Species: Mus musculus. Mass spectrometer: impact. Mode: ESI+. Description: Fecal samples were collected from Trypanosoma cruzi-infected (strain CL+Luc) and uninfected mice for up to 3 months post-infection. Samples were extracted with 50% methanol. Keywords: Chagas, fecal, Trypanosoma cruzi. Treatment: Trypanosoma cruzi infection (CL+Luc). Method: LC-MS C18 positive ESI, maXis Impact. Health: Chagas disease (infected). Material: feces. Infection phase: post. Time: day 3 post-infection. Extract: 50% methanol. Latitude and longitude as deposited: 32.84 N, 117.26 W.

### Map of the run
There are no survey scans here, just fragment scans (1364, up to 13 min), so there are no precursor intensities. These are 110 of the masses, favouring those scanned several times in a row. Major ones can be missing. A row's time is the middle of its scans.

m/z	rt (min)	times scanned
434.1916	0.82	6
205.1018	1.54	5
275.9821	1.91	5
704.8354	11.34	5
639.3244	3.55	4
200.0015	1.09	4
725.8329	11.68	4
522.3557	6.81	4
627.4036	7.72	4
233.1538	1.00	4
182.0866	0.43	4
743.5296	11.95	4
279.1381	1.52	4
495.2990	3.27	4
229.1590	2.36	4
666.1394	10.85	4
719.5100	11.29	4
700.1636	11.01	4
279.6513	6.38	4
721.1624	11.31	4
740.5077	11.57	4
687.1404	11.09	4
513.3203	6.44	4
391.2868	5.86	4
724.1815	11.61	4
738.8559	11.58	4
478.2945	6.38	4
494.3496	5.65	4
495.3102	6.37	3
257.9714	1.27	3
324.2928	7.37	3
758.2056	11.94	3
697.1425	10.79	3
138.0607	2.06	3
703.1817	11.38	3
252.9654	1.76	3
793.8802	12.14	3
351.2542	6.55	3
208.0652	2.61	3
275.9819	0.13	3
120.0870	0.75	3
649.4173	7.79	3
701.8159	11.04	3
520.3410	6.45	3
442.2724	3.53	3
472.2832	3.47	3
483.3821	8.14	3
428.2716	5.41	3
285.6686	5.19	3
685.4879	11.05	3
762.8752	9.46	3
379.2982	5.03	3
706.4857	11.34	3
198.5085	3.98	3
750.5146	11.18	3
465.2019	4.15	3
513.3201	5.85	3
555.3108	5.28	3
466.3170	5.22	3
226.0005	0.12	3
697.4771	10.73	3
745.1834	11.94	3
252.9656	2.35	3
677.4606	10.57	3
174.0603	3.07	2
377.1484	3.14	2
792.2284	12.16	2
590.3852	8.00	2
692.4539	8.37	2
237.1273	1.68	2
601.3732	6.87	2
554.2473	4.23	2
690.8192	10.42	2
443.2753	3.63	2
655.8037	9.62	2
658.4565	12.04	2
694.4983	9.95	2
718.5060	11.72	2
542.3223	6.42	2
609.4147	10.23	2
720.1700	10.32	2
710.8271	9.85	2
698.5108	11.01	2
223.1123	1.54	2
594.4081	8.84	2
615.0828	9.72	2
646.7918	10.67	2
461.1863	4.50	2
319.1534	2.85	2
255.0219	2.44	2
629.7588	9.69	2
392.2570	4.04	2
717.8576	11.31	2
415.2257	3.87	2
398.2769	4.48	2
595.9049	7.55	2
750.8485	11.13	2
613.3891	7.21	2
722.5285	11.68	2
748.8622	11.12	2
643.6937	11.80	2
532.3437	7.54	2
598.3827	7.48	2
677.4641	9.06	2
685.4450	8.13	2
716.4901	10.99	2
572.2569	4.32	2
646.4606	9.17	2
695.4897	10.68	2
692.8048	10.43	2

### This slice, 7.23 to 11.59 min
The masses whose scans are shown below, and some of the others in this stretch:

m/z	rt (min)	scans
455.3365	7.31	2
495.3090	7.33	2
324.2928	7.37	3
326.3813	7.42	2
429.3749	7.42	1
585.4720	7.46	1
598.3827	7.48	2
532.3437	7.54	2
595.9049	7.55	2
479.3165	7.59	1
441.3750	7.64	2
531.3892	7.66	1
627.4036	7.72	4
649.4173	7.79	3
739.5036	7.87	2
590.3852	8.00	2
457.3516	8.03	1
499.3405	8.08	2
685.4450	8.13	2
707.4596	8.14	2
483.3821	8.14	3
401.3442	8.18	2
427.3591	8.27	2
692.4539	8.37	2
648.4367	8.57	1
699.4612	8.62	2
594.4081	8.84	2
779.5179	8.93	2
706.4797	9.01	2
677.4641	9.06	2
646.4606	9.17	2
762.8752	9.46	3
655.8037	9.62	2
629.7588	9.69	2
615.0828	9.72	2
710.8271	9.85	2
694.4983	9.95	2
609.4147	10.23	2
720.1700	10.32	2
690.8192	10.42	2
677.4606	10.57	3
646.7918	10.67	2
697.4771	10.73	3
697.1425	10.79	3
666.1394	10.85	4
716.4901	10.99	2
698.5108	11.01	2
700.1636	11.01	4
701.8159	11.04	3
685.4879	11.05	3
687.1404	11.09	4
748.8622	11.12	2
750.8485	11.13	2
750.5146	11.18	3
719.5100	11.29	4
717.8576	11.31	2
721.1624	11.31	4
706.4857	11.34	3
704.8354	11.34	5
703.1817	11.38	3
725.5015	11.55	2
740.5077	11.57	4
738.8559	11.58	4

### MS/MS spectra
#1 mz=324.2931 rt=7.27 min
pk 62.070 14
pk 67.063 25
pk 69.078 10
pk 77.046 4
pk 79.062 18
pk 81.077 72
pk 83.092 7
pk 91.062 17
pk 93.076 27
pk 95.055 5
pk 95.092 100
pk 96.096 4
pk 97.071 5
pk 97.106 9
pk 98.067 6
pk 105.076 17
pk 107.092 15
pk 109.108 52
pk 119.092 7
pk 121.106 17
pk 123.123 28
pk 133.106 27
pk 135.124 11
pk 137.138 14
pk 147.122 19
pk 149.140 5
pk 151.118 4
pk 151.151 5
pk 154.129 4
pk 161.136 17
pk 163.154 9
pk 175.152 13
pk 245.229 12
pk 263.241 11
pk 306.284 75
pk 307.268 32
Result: Ion formula probably C20H38NO2+. A better scan would help confirm this. Much of the strong signal is not assigned to this ion.

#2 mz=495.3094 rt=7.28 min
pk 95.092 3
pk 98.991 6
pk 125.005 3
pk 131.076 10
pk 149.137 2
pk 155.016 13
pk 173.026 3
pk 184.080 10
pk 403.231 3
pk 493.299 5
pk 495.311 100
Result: Ion formula probably C26H43N2O7+. A better scan would help confirm this.

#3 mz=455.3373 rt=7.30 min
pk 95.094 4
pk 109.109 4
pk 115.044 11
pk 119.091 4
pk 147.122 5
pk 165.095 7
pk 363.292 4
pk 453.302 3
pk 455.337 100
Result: Ion formula probably C24H48NaO6+. A better scan would help confirm this.

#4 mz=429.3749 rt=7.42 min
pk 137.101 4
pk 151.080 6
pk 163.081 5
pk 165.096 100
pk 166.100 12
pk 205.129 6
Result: Ion formula probably C29H49O2+. A better scan would help confirm this. Much of the strong signal is not assigned to this ion.

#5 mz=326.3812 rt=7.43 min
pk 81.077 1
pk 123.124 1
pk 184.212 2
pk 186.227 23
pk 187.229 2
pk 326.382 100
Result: Ion formula probably C22H48N+. A better scan would help confirm this.

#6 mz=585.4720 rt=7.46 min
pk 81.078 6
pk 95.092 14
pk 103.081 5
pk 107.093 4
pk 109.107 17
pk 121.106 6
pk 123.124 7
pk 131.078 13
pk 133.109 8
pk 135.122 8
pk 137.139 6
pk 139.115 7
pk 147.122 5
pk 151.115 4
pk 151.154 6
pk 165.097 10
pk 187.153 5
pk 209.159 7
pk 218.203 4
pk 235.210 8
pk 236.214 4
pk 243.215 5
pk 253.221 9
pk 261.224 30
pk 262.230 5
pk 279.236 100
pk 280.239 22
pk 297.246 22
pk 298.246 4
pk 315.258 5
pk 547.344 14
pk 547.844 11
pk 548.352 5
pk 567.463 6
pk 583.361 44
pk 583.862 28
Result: Ion formula probably C34H65O7+. A better scan would help confirm this.

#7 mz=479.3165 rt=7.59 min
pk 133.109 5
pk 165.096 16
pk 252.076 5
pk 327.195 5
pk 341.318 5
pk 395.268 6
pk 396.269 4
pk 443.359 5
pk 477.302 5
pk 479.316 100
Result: Ion formula probably C29H44NaO4+. A better scan would help confirm this.

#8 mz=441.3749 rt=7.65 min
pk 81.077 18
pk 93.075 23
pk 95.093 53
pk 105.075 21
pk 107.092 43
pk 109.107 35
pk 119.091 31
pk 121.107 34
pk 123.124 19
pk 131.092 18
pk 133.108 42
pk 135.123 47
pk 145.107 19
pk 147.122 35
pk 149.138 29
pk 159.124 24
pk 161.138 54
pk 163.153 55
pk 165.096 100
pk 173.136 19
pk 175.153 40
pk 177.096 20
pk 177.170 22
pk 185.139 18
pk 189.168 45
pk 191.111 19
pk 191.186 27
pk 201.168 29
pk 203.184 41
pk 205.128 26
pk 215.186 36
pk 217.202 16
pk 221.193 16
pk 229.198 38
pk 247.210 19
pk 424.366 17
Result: Ion formula C30H49O2+; adduct and structure open. Much of the strong signal is not assigned to this ion.

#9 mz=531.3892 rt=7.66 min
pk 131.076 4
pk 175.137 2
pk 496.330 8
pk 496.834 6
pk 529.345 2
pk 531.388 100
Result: Ion formula probably C27H56NaO8+. Another ion of the same compound would help confirm this.

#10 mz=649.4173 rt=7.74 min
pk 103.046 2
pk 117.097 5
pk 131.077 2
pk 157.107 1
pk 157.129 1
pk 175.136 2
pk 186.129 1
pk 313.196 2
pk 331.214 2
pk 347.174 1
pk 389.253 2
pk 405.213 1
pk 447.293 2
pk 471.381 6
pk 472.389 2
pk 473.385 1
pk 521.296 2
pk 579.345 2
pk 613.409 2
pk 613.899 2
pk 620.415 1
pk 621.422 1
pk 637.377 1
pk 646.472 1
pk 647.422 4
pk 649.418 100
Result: Mass differences fit CO to 621.422, C6H8O6 to 473.385.

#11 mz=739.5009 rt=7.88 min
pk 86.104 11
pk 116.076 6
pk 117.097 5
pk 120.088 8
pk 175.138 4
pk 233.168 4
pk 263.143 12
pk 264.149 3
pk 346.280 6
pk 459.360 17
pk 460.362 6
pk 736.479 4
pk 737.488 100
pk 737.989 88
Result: Ion formula probably C42H67N4O7+. A better scan would help confirm this.

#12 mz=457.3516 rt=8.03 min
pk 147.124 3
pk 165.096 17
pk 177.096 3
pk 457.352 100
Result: Ion formula probably C26H49O6+. A better scan would help confirm this.

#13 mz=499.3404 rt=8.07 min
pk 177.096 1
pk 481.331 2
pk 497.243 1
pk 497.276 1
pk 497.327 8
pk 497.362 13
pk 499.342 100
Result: Ion C29H48NaO5+, likely [M+Na]+ of C29H48O5; structure open.

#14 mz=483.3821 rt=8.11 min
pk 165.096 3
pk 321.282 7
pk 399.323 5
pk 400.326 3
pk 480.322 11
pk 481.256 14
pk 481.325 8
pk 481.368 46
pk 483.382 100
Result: Ion formula probably C30H52NaO3+. A better scan would help confirm this.

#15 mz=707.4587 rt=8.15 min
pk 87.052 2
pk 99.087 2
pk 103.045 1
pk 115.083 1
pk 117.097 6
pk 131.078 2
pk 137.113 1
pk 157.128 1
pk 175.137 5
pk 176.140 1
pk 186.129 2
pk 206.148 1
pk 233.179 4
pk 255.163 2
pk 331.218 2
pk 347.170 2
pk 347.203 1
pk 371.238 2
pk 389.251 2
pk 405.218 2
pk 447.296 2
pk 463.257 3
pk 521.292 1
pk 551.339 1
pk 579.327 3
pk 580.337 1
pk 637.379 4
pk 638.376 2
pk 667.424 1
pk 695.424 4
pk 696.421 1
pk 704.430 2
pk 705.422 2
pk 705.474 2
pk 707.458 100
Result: Ion formula probably C34H68NaO13+. A better scan would help confirm this.

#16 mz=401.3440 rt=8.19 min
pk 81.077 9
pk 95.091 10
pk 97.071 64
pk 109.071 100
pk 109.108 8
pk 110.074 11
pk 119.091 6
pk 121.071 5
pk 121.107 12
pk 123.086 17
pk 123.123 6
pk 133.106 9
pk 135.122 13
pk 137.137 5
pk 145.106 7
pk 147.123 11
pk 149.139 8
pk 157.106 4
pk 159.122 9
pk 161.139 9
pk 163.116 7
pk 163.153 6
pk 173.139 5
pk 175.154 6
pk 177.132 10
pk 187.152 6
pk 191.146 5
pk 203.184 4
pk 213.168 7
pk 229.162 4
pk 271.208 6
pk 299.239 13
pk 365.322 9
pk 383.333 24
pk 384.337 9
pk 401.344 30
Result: Ion C27H45O2+, likely [M+H]+ of C27H44O2; structure open. Much of the strong signal is not assigned to this ion.

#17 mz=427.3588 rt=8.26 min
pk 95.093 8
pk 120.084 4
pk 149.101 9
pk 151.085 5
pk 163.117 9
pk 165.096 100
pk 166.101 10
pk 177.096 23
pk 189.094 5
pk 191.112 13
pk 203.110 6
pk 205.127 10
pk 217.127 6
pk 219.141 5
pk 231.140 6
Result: Ion formula probably C29H47O2+. A better scan would help confirm this. Much of the strong signal is not assigned to this ion.

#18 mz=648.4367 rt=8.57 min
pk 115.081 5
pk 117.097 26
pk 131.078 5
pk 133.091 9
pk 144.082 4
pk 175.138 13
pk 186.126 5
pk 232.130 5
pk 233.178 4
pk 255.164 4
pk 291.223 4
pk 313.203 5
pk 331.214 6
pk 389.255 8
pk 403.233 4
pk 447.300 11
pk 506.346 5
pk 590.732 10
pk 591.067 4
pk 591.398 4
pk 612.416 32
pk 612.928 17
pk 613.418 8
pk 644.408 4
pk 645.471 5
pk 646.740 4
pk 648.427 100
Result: Mass differences fit 2 H2O to 612.416. By mass alone: 144.082 C10H10N+.

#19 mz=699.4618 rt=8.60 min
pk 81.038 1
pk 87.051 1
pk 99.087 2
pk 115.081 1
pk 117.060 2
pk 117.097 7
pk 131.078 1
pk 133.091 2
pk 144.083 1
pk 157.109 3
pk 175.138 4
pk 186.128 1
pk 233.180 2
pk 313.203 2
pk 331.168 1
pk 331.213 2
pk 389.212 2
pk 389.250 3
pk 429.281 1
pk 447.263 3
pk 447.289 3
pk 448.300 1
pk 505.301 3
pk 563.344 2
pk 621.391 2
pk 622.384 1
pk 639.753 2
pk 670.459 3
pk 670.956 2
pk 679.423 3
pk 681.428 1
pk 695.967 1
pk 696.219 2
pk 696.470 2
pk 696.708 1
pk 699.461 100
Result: Not annotated.

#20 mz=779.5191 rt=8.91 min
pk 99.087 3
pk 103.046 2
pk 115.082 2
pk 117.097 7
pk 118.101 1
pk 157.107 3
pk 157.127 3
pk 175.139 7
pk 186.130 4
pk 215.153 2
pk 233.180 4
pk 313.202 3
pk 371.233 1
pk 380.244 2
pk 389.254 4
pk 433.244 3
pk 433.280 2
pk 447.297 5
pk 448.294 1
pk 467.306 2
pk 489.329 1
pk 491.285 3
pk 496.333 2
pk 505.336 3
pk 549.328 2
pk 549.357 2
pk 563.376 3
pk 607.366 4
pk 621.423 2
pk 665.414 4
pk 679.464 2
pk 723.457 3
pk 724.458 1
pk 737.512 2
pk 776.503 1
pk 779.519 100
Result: Mass differences fit C2H2O to 737.512, C4H8 to 723.457.

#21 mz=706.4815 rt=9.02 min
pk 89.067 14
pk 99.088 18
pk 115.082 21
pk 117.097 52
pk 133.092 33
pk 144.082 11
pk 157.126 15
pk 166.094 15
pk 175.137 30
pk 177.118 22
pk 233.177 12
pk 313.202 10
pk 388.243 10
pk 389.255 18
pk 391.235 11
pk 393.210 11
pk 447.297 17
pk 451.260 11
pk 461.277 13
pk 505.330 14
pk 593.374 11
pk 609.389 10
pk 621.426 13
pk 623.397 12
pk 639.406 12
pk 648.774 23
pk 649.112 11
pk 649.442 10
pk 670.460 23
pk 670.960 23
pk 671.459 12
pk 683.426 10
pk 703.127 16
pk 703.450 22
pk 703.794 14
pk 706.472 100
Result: Mass differences fit 2 H2O to 670.460. By mass alone: 144.082 C10H10N+.

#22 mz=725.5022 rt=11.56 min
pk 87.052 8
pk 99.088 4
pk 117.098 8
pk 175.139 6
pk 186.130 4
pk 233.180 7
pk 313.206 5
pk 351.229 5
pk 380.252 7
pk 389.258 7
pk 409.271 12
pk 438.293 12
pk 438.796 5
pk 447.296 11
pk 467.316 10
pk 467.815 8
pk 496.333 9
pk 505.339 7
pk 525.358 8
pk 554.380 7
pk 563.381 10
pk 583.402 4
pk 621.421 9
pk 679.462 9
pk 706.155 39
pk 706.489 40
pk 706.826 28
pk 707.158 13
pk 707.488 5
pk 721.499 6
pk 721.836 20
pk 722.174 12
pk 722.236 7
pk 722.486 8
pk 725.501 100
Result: Mass differences fit H2O to 707.488, C2H6O to 679.462.

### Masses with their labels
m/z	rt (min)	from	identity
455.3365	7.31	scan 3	tentatively C24H48NaO6+
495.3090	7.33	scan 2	tentatively C26H43N2O7+
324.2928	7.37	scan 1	tentatively C20H38NO2+ (the spectrum may be mixed)
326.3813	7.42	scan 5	tentatively C22H48N+
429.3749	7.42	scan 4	tentatively C29H49O2+ (the spectrum may be mixed)
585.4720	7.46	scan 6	tentatively C34H65O7+
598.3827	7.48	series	probably an ethoxylated polymer, in a series 44.026 Da apart in neutral mass
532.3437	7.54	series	probably an ethoxylated polymer, in a series 44.026 Da apart in neutral mass
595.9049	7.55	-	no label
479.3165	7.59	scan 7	tentatively C29H44NaO4+
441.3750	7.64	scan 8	probably C30H49O2+ (the spectrum may be mixed)
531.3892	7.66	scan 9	tentatively C27H56NaO8+
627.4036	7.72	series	probably an ethoxylated polymer, in a series 44.026 Da apart in neutral mass
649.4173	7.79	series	probably an ethoxylated polymer, in a series 44.026 Da apart in neutral mass
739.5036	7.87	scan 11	tentatively C42H67N4O7+
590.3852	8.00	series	probably an ethoxylated polymer, in a series 44.026 Da apart in neutral mass
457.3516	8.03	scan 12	tentatively C26H49O6+
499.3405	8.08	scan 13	probably C29H48O5 [M+Na]+
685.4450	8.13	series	probably an ethoxylated polymer, in a series 44.026 Da apart in neutral mass
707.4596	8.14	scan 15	tentatively C34H68NaO13+, in a PEG-type series, so probably a contaminant
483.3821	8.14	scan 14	tentatively C30H52NaO3+
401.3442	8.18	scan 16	probably C27H44O2 [M+H]+ (the spectrum may be mixed)
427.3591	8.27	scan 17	tentatively C29H47O2+ (the spectrum may be mixed)
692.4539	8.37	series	probably an ethoxylated polymer, in a series 44.026 Da apart in neutral mass
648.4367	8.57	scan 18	no label
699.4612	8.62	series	probably an ethoxylated polymer, in a series 44.026 Da apart in neutral mass
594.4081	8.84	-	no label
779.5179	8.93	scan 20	no label
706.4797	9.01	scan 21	no label
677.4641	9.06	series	probably an ethoxylated polymer, in a series 44.026 Da apart in neutral mass
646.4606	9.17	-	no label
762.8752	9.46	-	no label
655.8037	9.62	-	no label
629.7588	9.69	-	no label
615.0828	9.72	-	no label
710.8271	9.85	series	probably an ethoxylated polymer, in a series 44.026 Da apart in neutral mass
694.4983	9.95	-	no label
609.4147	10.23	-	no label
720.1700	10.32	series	probably an ethoxylated polymer, in a series 44.026 Da apart in neutral mass
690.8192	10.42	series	probably an ethoxylated polymer, in a series 44.026 Da apart in neutral mass
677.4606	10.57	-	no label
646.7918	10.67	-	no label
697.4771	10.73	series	probably an ethoxylated polymer, in a series 44.026 Da apart in neutral mass
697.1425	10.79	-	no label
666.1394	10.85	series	probably an ethoxylated polymer, in a series 44.026 Da apart in neutral mass
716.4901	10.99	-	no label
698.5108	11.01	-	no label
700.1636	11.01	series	probably an ethoxylated polymer, in a series 44.026 Da apart in neutral mass
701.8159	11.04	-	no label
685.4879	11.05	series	probably an ethoxylated polymer, in a series 44.026 Da apart in neutral mass
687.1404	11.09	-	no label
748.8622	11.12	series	probably an ethoxylated polymer, in a series 44.026 Da apart in neutral mass
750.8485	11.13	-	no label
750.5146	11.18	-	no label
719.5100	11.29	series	probably an ethoxylated polymer, in a series 44.026 Da apart in neutral mass
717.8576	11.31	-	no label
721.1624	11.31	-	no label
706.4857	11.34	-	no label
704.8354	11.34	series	probably an ethoxylated polymer, in a series 44.026 Da apart in neutral mass
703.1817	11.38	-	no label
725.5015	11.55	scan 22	no label
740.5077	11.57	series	probably an ethoxylated polymer, in a series 44.026 Da apart in neutral mass
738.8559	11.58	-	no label